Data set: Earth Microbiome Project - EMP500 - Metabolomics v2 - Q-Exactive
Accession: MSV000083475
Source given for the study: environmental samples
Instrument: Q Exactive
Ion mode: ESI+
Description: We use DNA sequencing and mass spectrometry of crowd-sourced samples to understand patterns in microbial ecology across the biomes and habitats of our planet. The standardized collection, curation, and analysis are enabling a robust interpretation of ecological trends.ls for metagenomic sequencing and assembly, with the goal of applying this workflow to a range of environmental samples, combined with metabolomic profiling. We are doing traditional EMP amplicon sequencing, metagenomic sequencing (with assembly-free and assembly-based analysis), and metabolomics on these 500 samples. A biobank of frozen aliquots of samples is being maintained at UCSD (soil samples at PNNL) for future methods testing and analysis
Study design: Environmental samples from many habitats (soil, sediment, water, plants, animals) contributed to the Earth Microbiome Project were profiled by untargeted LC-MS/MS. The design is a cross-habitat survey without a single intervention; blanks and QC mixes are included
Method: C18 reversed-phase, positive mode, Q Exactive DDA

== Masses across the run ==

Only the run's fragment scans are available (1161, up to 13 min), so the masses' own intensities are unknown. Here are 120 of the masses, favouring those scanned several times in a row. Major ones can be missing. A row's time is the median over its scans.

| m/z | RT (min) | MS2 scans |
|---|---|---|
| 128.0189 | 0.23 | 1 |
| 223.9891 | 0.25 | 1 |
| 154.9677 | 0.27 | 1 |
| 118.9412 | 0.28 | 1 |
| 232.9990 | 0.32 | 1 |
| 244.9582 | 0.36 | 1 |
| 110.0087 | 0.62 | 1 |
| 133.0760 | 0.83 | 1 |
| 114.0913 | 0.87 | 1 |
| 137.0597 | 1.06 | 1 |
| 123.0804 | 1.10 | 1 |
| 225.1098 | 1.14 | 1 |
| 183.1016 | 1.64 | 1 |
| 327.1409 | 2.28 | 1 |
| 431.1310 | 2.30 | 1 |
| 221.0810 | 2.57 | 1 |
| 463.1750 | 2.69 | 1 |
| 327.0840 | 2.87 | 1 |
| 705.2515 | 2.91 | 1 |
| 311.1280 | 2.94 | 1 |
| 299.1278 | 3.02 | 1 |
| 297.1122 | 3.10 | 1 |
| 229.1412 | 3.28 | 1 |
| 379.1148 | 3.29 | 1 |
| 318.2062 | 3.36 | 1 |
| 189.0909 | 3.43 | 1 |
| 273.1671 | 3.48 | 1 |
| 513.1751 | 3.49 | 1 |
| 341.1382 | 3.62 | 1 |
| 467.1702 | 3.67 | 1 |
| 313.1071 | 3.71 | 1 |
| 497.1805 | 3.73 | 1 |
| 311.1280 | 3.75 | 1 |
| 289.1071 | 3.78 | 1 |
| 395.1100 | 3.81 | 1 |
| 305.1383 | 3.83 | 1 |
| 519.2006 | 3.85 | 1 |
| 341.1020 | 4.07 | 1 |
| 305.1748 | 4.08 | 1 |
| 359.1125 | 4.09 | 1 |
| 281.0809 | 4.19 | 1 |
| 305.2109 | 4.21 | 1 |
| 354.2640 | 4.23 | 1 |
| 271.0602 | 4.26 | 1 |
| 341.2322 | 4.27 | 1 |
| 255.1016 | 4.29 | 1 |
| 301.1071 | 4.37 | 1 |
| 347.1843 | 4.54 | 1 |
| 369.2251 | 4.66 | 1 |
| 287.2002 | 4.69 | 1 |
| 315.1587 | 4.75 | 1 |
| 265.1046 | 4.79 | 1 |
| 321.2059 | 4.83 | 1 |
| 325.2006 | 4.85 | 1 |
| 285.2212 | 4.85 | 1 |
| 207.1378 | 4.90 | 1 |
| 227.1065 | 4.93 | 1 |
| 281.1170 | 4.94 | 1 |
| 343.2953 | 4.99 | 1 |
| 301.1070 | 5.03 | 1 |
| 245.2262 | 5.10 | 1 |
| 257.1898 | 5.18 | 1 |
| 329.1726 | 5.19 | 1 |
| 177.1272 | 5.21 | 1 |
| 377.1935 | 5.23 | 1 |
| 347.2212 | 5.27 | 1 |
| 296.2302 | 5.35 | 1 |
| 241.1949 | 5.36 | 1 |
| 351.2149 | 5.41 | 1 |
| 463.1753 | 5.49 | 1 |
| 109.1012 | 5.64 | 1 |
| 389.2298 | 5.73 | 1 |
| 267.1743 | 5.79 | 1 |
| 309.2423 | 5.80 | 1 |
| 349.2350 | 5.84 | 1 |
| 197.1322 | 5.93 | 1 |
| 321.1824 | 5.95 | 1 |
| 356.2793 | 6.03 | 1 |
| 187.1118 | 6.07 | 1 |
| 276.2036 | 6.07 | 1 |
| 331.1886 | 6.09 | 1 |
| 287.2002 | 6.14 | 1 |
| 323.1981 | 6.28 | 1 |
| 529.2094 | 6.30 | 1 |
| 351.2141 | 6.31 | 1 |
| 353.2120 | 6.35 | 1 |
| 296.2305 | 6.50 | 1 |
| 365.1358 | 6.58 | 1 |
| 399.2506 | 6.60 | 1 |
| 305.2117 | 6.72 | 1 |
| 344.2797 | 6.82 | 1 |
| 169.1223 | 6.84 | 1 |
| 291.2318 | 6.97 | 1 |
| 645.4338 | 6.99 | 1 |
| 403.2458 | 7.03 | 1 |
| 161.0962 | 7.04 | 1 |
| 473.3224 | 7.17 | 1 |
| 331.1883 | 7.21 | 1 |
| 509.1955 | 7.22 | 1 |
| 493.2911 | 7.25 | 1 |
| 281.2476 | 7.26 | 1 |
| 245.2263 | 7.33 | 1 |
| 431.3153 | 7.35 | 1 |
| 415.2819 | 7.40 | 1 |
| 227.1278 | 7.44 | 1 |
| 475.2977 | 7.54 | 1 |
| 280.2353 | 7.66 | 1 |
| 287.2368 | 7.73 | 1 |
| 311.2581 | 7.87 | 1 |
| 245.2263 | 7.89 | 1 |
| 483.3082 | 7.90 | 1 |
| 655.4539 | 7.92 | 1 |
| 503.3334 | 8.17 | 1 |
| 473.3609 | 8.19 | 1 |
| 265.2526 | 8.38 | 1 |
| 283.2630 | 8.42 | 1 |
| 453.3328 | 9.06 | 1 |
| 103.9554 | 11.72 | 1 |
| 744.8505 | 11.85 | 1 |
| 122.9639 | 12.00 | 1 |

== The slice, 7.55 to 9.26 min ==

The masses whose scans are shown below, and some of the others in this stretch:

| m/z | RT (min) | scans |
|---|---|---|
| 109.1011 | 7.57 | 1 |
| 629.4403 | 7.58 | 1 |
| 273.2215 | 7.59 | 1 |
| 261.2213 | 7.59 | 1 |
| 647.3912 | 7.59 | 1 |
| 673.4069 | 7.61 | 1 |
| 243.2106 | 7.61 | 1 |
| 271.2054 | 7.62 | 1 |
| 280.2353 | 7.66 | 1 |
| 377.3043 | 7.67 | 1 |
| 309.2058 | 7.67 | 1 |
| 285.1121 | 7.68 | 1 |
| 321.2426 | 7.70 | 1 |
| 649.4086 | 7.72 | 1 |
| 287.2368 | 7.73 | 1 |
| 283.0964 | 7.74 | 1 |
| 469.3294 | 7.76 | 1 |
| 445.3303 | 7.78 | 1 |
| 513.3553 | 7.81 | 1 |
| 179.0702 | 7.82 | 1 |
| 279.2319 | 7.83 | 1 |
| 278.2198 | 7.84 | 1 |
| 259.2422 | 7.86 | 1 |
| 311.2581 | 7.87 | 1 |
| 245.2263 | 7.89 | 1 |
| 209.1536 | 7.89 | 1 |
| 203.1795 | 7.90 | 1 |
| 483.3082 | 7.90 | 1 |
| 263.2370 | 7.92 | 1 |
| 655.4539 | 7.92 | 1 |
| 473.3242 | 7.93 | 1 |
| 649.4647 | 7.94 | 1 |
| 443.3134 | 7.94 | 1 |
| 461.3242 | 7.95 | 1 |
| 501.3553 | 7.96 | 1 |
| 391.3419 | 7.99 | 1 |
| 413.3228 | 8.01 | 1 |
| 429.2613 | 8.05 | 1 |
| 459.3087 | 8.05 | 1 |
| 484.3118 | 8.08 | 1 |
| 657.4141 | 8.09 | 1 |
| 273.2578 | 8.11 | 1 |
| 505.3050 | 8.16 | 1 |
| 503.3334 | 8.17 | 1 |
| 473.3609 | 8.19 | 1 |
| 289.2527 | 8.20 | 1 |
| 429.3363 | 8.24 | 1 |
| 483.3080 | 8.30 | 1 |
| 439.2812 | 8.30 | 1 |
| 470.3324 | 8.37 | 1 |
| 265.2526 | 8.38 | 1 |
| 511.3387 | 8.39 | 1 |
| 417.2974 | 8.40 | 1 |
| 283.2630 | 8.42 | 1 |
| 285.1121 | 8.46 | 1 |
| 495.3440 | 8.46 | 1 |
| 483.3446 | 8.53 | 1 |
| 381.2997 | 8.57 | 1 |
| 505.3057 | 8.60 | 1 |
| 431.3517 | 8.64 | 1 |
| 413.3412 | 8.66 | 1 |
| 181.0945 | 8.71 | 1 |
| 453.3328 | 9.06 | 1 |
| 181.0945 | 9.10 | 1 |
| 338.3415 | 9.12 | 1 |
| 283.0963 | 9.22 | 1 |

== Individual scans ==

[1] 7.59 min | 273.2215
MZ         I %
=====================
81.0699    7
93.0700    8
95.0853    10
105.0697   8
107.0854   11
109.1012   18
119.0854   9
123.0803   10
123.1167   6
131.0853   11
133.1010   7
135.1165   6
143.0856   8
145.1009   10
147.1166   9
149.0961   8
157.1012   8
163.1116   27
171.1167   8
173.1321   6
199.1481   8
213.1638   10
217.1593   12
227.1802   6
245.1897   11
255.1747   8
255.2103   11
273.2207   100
The ion is C19H29O+.
Fragment ions:
m/z 273.2207 C19H29O+ (precursor)
m/z 255.2103 C19H27+ (H2O lost)
m/z 245.1897 C17H25O+ (C2H4 lost)
m/z 227.1802 C17H23+ (C2H6O lost)
m/z 217.1593 C15H21O+ (C4H8 lost)
m/z 213.1638 C16H21+ (C3H8O lost)
m/z 199.1481 C15H19+ (C4H10O lost)
m/z 173.1321 C13H17+
m/z 171.1167 C13H15+
m/z 163.1116 C11H15O+
m/z 157.1012 C12H13+
m/z 149.0961 C10H13O+
m/z 147.1166 C11H15+
m/z 145.1009 C11H13+
m/z 143.0856 C11H11+
m/z 135.1165 C10H15+
m/z 133.1010 C10H13+
m/z 131.0853 C10H11+
m/z 123.1167 C9H15+
m/z 123.0803 C8H11O+
m/z 119.0854 C9H11+
m/z 109.1012 C8H13+
m/z 107.0854 C8H11+
m/z 105.0697 C8H9+
m/z 95.0853 C7H11+
m/z 93.0700 C7H9+
m/z 81.0699 C6H9+

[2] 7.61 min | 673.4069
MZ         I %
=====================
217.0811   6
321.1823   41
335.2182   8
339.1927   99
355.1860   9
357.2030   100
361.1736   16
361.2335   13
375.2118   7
Likely formula C40H58O7 ([M+Na]+, ion C40H58NaO7+).
Possible structures for C40H58O7 [M+Na]+ (probability):
CC1=CC2OC(OOC3OC4C=C(C)CCC=C(C)CCC5OC5(C)CC(O)C4=C3C)C(C)=C2CCC2(C)OC2CCC(C)=CCC1 (in silico) (0.04)
CC1=CC2OC(OOC3OC4C=C(CO)CCC=C(C)CCC5OC5(C)CCC4=C3C)C(C)=C2CCC2(C)OC2CCC(C)=CCC1 (in silico) (0.03)
CC1=CC2OC(OOC3OC4C=C(C)CC(O)C=C(C)CCC5OC5(C)CCC4=C3C)C(C)=C2CCC2(C)OC2CCC(C)=CCC1 (in silico) (0.03)
other (0.90)
Fragment ions:
m/z 357.2030 C20H30NaO4+
m/z 339.1927 C20H28NaO3+
m/z 335.2182 C18H32NaO4+
m/z 321.1823 C20H26NaO2+

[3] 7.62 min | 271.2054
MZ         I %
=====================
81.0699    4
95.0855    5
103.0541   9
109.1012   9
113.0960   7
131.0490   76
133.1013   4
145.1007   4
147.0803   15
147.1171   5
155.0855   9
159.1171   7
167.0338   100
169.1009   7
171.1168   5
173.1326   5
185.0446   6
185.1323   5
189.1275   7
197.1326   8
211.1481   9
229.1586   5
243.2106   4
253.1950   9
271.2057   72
The ion is C19H27O+.

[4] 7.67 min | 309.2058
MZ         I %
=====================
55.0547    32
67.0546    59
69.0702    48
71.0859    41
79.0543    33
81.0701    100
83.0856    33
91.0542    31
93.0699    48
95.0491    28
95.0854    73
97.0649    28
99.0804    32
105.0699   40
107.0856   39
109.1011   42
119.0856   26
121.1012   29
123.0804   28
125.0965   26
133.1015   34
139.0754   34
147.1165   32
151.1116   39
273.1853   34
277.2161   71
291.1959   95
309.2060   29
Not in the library, but it fragments like FA 18:3;O offset by +13.9793 = +O -H2. Likely C18H28O4, observed as [M+H]+. Most simply CH2 oxidized to a carbonyl, position undetermined. The scaffold is a hypothesis.
Fragment ions:
m/z 309.2060 C18H29O4+ (precursor)
m/z 291.1959 C18H27O3+ (H2O lost)
m/z 273.1853 C18H25O2+ (2 H2O lost)
m/z 151.1116 C10H15O+
m/z 147.1165 C11H15+
m/z 139.0754 C8H11O2+
m/z 133.1015 C10H13+
m/z 125.0965 C8H13O+
m/z 123.0804 C8H11O+
m/z 119.0856 C9H11+
m/z 109.1011 C8H13+
m/z 107.0856 C8H11+
m/z 105.0699 C8H9+
m/z 99.0804 C6H11O+
m/z 97.0649 C6H9O+
m/z 95.0854 C7H11+
m/z 95.0491 C6H7O+
m/z 93.0699 C7H9+
m/z 91.0542 C7H7+
m/z 83.0856 C6H11+
m/z 81.0701 C6H9+
m/z 79.0543 C6H7+
m/z 71.0859 C5H11+
m/z 69.0702 C5H9+
m/z 67.0546 C5H7+
m/z 55.0547 C4H7+

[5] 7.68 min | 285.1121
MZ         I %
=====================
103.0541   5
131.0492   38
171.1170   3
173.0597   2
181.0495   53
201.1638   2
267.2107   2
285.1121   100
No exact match. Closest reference: 5-hydroxy-7-methoxy-2-phenyl-2,3-dihydrochromen-4-one, COc1cc(O)c2c(c1)OC(c1ccccc1)CC2=O ([M+H]+ 271.0965), shifted by +14.0157 (+CH2). Likely C17H16O4, observed as [M+H]+. Likely change: one more CH2 (methylated form or homolog). Treat the relationship as a lead only.
Fragment ions:
m/z 285.1121 C17H17O4+ (precursor)
m/z 181.0495 C9H9O4+
m/z 173.0597 C11H9O2+
m/z 171.1170 C13H15+
m/z 131.0492 C9H7O+
m/z 103.0541 C8H7+

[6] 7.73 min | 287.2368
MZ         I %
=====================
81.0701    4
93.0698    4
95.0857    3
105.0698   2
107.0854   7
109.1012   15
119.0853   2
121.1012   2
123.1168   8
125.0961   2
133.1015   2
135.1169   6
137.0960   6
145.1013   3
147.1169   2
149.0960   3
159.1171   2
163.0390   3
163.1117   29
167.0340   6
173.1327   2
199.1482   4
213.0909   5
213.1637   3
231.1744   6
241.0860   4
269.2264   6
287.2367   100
Likely formula C20H30O ([M+H]+, ion C20H31O+). Class: Prenol lipids.
Fragment ions:
m/z 287.2367 C20H31O+ (precursor)
m/z 269.2264 C20H29+ (H2O lost)
m/z 231.1744 C16H23O+ (C4H8 lost)
m/z 213.1637 C16H21+ (C4H10O lost)
m/z 199.1482 C15H19+ (C5H12O lost)
m/z 173.1327 C13H17+
m/z 163.1117 C11H15O+
m/z 159.1171 C12H15+
m/z 149.0960 C10H13O+
m/z 147.1169 C11H15+
m/z 145.1013 C11H13+
m/z 137.0960 C9H13O+
m/z 135.1169 C10H15+
m/z 133.1015 C10H13+
m/z 125.0961 C8H13O+
m/z 123.1168 C9H15+
m/z 119.0853 C9H11+
m/z 109.1012 C8H13+
m/z 107.0854 C8H11+
m/z 105.0698 C8H9+
m/z 95.0857 C7H11+
m/z 93.0698 C7H9+
m/z 81.0701 C6H9+

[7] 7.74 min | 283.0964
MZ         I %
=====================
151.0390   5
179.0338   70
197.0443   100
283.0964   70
Likely formula C17H14O4 ([M+H]+, ion C17H15O4+).

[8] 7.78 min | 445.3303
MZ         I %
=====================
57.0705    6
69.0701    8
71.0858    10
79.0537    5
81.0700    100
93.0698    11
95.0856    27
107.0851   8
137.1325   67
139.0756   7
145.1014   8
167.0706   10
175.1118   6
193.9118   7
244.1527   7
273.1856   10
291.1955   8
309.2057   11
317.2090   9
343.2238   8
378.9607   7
Ion formula probably C28H45O4+. This scan alone may not settle the call.
Fragment ions:
m/z 309.2057 C18H29O4+
m/z 291.1955 C18H27O3+
m/z 273.1856 C18H25O2+
m/z 175.1118 C12H15O+
m/z 167.0706 C9H11O3+
m/z 145.1014 C11H13+
m/z 139.0756 C8H11O2+
m/z 137.1325 C10H17+
m/z 107.0851 C8H11+
m/z 95.0856 C7H11+
m/z 93.0698 C7H9+
m/z 81.0700 C6H9+
m/z 79.0537 C6H7+
m/z 71.0858 C5H11+
m/z 69.0701 C5H9+
m/z 57.0705 C4H9+

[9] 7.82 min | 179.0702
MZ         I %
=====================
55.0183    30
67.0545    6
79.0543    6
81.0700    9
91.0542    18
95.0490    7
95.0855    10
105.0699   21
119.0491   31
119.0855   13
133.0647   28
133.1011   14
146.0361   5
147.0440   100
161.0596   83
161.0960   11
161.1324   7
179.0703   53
Likely Coniferyl aldehyde, COc1cc(C=CC=O)ccc1O or a close isomer (C10H10O3, [M+H]+). Class: Phenols.
Possible structures for C10H10O3 [M+H]+ (probability):
Coniferyl aldehyde, COc1cc(C=CC=O)ccc1O (0.48)
3-(3-hydroxy-4-methoxyphenyl)prop-2-enal, COc1ccc(C=CC=O)cc1O (0.07)
3-(2-hydroxy-3-methoxyphenyl)prop-2-enal, COc1cccc(C=CC=O)c1O (0.04)
other (0.41)
Fragment ions:
m/z 179.0703 C10H11O3+ (precursor)
m/z 161.0596 C10H9O2+ (H2O lost)
m/z 147.0440 C9H7O2+ (CH4O lost)
m/z 133.0647 C9H9O+ (CH2O2 lost)
m/z 119.0491 C8H7O+ (C2H4O2 lost)
m/z 105.0699 C8H9+ (C2H2O3 lost)
m/z 95.0855 C7H11+ (C3O3 lost)
m/z 95.0490 C6H7O+ (C4H4O2 lost)
m/z 91.0542 C7H7+ (C3H4O3 lost)
m/z 81.0700 C6H9+ (C4H2O3 lost)
m/z 79.0543 C6H7+
m/z 67.0545 C5H7+
m/z 55.0183 C3H3O+

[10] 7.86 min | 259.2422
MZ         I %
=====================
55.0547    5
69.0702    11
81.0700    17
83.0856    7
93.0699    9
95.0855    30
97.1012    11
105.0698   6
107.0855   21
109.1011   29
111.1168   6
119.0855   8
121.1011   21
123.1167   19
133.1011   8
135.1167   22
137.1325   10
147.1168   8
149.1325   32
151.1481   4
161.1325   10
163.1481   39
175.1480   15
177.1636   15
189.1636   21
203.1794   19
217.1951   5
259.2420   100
The ion is C19H31+.
Fragment ions:
m/z 259.2420 C19H31+ (precursor)
m/z 217.1951 C16H25+ (C3H6 lost)
m/z 203.1794 C15H23+ (C4H8 lost)
m/z 189.1636 C14H21+ (C5H10 lost)
m/z 177.1636 C13H21+ (C6H10 lost)
m/z 175.1480 C13H19+ (C6H12 lost)
m/z 163.1481 C12H19+ (C7H12 lost)
m/z 161.1325 C12H17+ (C7H14 lost)
m/z 151.1481 C11H19+
m/z 149.1325 C11H17+
m/z 147.1168 C11H15+
m/z 137.1325 C10H17+
m/z 135.1167 C10H15+
m/z 133.1011 C10H13+
m/z 123.1167 C9H15+
m/z 119.0855 C9H11+
m/z 111.1168 C8H15+
m/z 109.1011 C8H13+
m/z 107.0855 C8H11+
m/z 105.0698 C8H9+
m/z 97.1012 C7H13+
m/z 95.0855 C7H11+
m/z 93.0699 C7H9+
m/z 83.0856 C6H11+
m/z 81.0700 C6H9+
m/z 69.0702 C5H9+
m/z 55.0547 C4H7+

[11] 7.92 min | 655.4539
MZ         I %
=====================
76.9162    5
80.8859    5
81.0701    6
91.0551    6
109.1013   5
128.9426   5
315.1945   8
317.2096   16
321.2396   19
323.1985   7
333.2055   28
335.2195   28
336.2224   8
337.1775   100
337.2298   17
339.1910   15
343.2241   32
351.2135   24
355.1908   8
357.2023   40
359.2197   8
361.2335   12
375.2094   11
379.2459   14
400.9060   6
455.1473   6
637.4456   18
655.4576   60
By mass alone: 109.1013 C8H13+, 81.0701 C6H9+.

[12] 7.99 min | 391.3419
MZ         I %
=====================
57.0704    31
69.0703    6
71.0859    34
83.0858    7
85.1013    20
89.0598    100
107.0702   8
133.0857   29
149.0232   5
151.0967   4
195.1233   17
[M+H]+ of C22H46O5; a weak lead is 2-[2-[2-(2-tetradecoxyethoxy)ethoxy]ethoxy]ethanol, CCCCCCCCCCCCCCOCCOCCOCCOCCO or something close to it. Class: Organooxygen compounds.
Fragment ions:
m/z 195.1233 C8H19O5+
m/z 151.0967 C6H15O4+
m/z 107.0702 C4H11O3+
m/z 85.1013 C6H13+
m/z 83.0858 C6H11+
m/z 71.0859 C5H11+
m/z 69.0703 C5H9+
m/z 57.0704 C4H9+

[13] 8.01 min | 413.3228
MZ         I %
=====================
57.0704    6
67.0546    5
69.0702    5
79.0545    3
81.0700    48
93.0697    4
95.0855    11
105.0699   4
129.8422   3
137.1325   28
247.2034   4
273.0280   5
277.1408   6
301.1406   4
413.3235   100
Appears at about the same time as scan 12, and the two masses fit one molecule, C22H46O5, as [M+H]+ there and [M+Na]+ here. Without that clue: By mass alone: 137.1325 C10H17+, 105.0699 C8H9+, 95.0855 C7H11+, 93.0697 C7H9+, 81.0700 C6H9+, 79.0545 C6H7+, 69.0702 C5H9+, 67.0546 C5H7+, 57.0704 C4H9+.

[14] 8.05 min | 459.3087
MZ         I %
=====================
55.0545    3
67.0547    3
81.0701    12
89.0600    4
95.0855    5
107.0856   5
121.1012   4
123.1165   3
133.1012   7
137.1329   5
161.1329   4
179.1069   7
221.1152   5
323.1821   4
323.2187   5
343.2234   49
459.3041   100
Ranked ion formulas (unconfirmed): C26H44NaO5+, score 0.16. By mass alone: 161.1329 C12H17+, 137.1329 C10H17+, 133.1012 C10H13+, 123.1165 C9H15+, 107.0856 C8H11+, 95.0855 C7H11+, 89.0600 C4H9O2+, 81.0701 C6H9+, 67.0547 C5H7+, 55.0545 C4H7+.

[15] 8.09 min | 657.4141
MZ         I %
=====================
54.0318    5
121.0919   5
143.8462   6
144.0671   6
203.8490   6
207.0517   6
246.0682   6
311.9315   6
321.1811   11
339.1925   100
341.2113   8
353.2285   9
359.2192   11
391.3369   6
Ion formula probably C37H60NaO8+. What was isolated is the M+2 isotope of that ion.

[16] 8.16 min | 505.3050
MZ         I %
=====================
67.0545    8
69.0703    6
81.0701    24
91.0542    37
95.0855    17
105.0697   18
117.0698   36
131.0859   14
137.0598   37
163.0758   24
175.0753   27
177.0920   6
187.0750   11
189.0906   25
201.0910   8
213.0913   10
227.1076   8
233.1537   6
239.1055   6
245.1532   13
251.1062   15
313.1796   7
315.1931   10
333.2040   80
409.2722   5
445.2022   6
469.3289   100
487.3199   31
Precursor loses HCl to 469.3289. By mass alone: 137.0598 C8H9O2+, 131.0859 C10H11+, 117.0698 C9H9+, 105.0697 C8H9+, 95.0855 C7H11+, 91.0542 C7H7+, 81.0701 C6H9+, 69.0703 C5H9+, 67.0545 C5H7+.

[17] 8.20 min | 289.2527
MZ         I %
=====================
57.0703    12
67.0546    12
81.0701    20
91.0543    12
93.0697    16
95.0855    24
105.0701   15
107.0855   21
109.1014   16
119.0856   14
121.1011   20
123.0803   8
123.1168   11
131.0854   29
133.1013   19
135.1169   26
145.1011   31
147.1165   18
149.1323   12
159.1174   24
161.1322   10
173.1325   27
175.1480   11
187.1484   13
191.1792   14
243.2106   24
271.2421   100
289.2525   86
Likely formula C20H34O2 ([M+H-H2O]+, ion C20H33O+).
Fragment ions:
m/z 289.2525 C20H33O+ (precursor)
m/z 271.2421 C20H31+ (H2O lost)
m/z 243.2106 C18H27+ (C2H6O lost)
m/z 191.1792 C14H23+ (C6H10O lost)
m/z 187.1484 C14H19+
m/z 175.1480 C13H19+
m/z 173.1325 C13H17+
m/z 161.1322 C12H17+
m/z 159.1174 C12H15+
m/z 149.1323 C11H17+
m/z 147.1165 C11H15+
m/z 145.1011 C11H13+
m/z 135.1169 C10H15+
m/z 133.1013 C10H13+
m/z 131.0854 C10H11+
m/z 123.1168 C9H15+
m/z 123.0803 C8H11O+
m/z 119.0856 C9H11+
m/z 109.1014 C8H13+
m/z 107.0855 C8H11+
m/z 105.0701 C8H9+
m/z 95.0855 C7H11+
m/z 93.0697 C7H9+
m/z 91.0543 C7H7+
m/z 81.0701 C6H9+
m/z 67.0546 C5H7+
m/z 57.0703 C4H9+

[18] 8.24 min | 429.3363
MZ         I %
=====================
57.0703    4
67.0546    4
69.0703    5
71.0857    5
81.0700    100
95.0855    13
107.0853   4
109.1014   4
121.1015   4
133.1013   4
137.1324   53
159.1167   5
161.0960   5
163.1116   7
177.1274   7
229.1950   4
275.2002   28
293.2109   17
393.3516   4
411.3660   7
The ion is C28H45O3+.
Fragment ions:
m/z 293.2109 C18H29O3+
m/z 275.2002 C18H27O2+
m/z 229.1950 C17H25+
m/z 177.1274 C12H17O+
m/z 163.1116 C11H15O+
m/z 161.0960 C11H13O+
m/z 159.1167 C12H15+
m/z 137.1324 C10H17+
m/z 133.1013 C10H13+
m/z 109.1014 C8H13+
m/z 107.0853 C8H11+
m/z 95.0855 C7H11+
m/z 81.0700 C6H9+
m/z 71.0857 C5H11+
m/z 69.0703 C5H9+
m/z 67.0546 C5H7+
m/z 57.0703 C4H9+

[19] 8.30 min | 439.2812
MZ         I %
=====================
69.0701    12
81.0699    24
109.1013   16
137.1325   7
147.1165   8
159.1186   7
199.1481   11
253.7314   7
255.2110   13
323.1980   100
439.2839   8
Likely formula C26H40O4 ([M+Na]+, ion C26H40NaO4+).
Possible structures for C26H40O4 [M+Na]+ (probability):
CCC(C)(C)C(=O)OC1CC(C)C=C2C=CC(C)C(CCC3CC(C)CC(=O)O3)C21 (0.09)
CCCCCC(=O)OC1CC=C(C)CC2OC3C4C(CC=C(C)C24)C(C)COC13C (in silico) (0.07)
C=C1CC2OC(C3C(C(C)C)CCC(=C)C23)C(C)(OC(=O)CCCCC)CCC1=O (in silico) (0.05)
CCCCCC(=O)OC1CC(C=O)=CCC2C3(C)CCCC(C)(C)C3CCC12C=O (in silico) (0.03)
other (0.76)
Fragment ions:
m/z 439.2839 C26H40NaO4+ (precursor)
m/z 323.1980 C20H28NaO2+
m/z 255.2110 C19H27+
m/z 199.1481 C15H19+
m/z 147.1165 C11H15+
m/z 137.1325 C10H17+
m/z 109.1013 C8H13+
m/z 81.0699 C6H9+
m/z 69.0701 C5H9+

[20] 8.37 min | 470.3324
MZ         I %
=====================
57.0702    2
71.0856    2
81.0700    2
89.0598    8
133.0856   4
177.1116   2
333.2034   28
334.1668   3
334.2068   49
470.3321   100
By mass alone: 133.0856 C6H13O3+, 89.0598 C4H9O2+.

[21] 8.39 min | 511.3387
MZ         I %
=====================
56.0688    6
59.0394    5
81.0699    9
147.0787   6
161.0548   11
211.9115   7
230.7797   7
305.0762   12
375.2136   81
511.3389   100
Ion formula probably C30H48NaO5+.
Fragment ions:
m/z 511.3389 C30H48NaO5+ (precursor)
m/z 375.2136 C20H32NaO5+
m/z 147.0787 C8H12NaO+
m/z 81.0699 C6H9+

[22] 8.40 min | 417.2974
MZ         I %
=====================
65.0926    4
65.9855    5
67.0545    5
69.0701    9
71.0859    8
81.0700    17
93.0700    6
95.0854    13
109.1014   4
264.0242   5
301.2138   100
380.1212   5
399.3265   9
Likely formula C24H42O4 ([M+Na]+, ion C24H42NaO4+).
Possible structures for C24H42O4 [M+Na]+ (probability):
8-hexanoyloxyoctadeca-9,12-dienoic acid, CCCCCC=CCC=CC(CCCCCCC(=O)O)OC(=O)CCCCC (0.36)
other (0.64)
Fragment ions:
m/z 301.2138 C18H30NaO2+
m/z 109.1014 C8H13+
m/z 95.0854 C7H11+
m/z 93.0700 C7H9+
m/z 81.0700 C6H9+
m/z 71.0859 C5H11+
m/z 69.0701 C5H9+
m/z 67.0545 C5H7+

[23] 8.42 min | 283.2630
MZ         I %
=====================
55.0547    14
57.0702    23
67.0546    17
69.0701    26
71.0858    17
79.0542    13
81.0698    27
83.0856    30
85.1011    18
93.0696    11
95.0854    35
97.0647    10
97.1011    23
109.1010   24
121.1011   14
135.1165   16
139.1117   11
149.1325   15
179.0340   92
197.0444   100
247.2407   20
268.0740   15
The ion is C18H35O2+.
Fragment ions:
m/z 149.1325 C11H17+
m/z 139.1117 C9H15O+
m/z 135.1165 C10H15+
m/z 109.1010 C8H13+
m/z 97.1011 C7H13+
m/z 97.0647 C6H9O+
m/z 95.0854 C7H11+
m/z 93.0696 C7H9+
m/z 85.1011 C6H13+
m/z 83.0856 C6H11+
m/z 81.0698 C6H9+
m/z 79.0542 C6H7+
m/z 71.0858 C5H11+
m/z 69.0701 C5H9+
m/z 67.0546 C5H7+
m/z 57.0702 C4H9+
m/z 55.0547 C4H7+

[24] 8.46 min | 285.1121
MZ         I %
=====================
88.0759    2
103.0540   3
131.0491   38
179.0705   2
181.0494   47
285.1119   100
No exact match. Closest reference: Pinocembrin, O=C1CC(c2ccccc2)Oc2cc(O)cc(O)c21 ([M+H]+ 257.0808), shifted by +28.0313 (+C2H4). That gives C17H16O4 ([M+H]+). The scaffold is a hypothesis.
Fragment ions:
m/z 285.1119 C17H17O4+ (precursor)
m/z 181.0494 C9H9O4+
m/z 179.0705 C10H11O3+
m/z 131.0491 C9H7O+
m/z 103.0540 C8H7+

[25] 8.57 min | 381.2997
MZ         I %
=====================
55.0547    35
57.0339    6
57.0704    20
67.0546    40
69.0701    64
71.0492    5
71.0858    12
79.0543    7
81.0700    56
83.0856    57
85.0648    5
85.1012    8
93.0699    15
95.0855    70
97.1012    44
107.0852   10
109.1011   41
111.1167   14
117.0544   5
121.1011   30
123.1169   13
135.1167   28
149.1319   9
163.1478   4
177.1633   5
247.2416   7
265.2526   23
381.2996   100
The ion is C23H41O4+. Class: Glycerolipids.
Fragment ions:
m/z 381.2996 C23H41O4+ (precursor)
m/z 265.2526 C18H33O+
m/z 247.2416 C18H31+
m/z 177.1633 C13H21+
m/z 163.1478 C12H19+
m/z 149.1319 C11H17+
m/z 135.1167 C10H15+
m/z 123.1169 C9H15+
m/z 117.0544 C5H9O3+
m/z 111.1167 C8H15+
m/z 109.1011 C8H13+
m/z 107.0852 C8H11+
m/z 97.1012 C7H13+
m/z 95.0855 C7H11+
m/z 93.0699 C7H9+
m/z 85.1012 C6H13+
m/z 85.0648 C5H9O+
m/z 83.0856 C6H11+
m/z 81.0700 C6H9+
m/z 79.0543 C6H7+
m/z 71.0858 C5H11+
m/z 71.0492 C4H7O+
m/z 69.0701 C5H9+
m/z 67.0546 C5H7+
m/z 57.0704 C4H9+
m/z 57.0339 C3H5O+
m/z 55.0547 C4H7+

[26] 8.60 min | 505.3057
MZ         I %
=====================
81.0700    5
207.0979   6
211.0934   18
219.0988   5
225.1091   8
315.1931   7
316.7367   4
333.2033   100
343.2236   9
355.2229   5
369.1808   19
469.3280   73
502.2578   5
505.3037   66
Precursor loses HCl to 469.3280. By mass alone: 81.0700 C6H9+.

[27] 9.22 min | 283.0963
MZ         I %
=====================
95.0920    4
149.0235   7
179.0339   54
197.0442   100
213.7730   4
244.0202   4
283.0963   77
Likely formula C17H14O4 ([M+H]+, ion C17H15O4+).

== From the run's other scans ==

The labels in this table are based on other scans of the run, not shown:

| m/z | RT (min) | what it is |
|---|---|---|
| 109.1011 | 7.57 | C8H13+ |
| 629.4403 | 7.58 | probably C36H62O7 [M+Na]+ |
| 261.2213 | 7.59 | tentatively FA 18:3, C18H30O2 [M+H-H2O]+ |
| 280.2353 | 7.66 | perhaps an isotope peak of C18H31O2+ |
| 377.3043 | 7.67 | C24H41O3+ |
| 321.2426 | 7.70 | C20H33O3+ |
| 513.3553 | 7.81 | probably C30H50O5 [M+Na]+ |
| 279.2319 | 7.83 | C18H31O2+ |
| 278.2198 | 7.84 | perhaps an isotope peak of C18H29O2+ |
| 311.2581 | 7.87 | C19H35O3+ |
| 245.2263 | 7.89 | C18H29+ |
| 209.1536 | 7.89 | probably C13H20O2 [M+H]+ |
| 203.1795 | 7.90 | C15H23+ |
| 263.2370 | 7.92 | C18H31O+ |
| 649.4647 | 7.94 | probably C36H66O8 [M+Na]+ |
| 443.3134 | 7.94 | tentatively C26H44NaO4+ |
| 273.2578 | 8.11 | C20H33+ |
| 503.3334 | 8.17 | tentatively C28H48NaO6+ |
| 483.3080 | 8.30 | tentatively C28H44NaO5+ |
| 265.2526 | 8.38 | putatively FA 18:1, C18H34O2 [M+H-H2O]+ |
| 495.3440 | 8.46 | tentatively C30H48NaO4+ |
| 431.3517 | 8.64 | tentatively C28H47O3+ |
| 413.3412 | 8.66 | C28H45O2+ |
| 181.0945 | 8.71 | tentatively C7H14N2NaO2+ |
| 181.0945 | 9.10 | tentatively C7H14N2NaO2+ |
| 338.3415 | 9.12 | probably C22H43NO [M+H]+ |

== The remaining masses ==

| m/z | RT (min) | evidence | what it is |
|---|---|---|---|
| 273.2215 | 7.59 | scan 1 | C19H29O+ |
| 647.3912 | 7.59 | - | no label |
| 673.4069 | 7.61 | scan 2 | probably C40H58O7 [M+Na]+ |
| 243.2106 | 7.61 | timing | probably [M+H-2H2O]+ of the molecule that gives 261.2213 (tentatively FA 18:3) |
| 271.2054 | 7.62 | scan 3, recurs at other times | probably C19H27O+ (perhaps background, or a peak's tail) |
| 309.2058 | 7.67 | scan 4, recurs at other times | probably C18H28O4 [M+H]+ (perhaps background, or a peak's tail) |
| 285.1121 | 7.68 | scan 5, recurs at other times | probably C17H16O4 [M+H]+ (perhaps background, or a peak's tail) |
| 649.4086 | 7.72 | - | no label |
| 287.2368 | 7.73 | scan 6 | probably C20H30O [M+H]+ |
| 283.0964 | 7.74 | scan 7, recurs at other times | probably C17H14O4 [M+H]+ (perhaps background, or a peak's tail) |
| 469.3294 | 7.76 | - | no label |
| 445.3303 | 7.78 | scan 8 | tentatively C28H45O4+ |
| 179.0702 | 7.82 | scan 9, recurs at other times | likely Coniferyl aldehyde or an isomer, C10H10O3 [M+H]+ (perhaps background, or a peak's tail) |
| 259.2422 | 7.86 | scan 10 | C19H31+ |
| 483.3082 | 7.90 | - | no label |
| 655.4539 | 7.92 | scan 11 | no label |
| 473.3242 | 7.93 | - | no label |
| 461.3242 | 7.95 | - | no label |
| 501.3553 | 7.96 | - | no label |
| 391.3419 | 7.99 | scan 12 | tentatively 2-[2-[2-(2-tetradecoxyethoxy)ethoxy]ethoxy]ethanol or an isomer, C22H46O5 [M+H]+, usually a lab contaminant |
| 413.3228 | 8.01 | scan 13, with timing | probably [M+Na]+ of the molecule that gives 391.3419 (C22H46O5), usually a lab contaminant |
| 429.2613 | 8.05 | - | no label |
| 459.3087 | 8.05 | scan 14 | no label |
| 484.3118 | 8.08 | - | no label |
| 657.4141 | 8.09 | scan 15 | perhaps an isotope peak of C37H60NaO8+ |
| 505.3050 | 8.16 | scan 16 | no label |
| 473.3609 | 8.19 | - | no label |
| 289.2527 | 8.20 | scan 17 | probably C20H34O2 [M+H-H2O]+ |
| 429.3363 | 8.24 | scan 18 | C28H45O3+ |
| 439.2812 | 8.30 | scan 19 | probably C26H40O4 [M+Na]+ |
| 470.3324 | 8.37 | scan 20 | no label |
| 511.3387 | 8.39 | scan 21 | tentatively C30H48NaO5+ |
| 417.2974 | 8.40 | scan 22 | probably C24H42O4 [M+Na]+ |
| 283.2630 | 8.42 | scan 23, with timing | probably [M+H]+ of the molecule that gives 265.2526 (putatively FA 18:1) |
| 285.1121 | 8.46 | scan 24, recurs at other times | probably C17H16O4 [M+H]+ (perhaps background, or a peak's tail) |
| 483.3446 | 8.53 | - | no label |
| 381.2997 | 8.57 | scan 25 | C23H41O4+ |
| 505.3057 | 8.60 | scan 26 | no label |
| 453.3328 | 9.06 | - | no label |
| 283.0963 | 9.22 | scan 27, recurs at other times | probably C17H14O4 [M+H]+ (perhaps background, or a peak's tail) |

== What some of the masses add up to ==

- At 7.59 min, 2 masses probably come from one molecule, tentatively FA 18:3 (C18H30O2): 261.2213 [M+H-H2O]+ and 243.2106 [M+H-2H2O]+.
- At 7.99 min, 2 masses probably come from one molecule, tentatively 2-[2-[2-(2-tetradecoxyethoxy)ethoxy]ethoxy]ethanol or an isomer (C22H46O5), usually a lab contaminant: 391.3419 [M+H]+ and 413.3228 [M+Na]+.
- At 8.38 min, 2 masses probably come from one molecule, putatively FA 18:1 (C18H34O2): 265.2526 [M+H-H2O]+ and 283.2630 [M+H]+.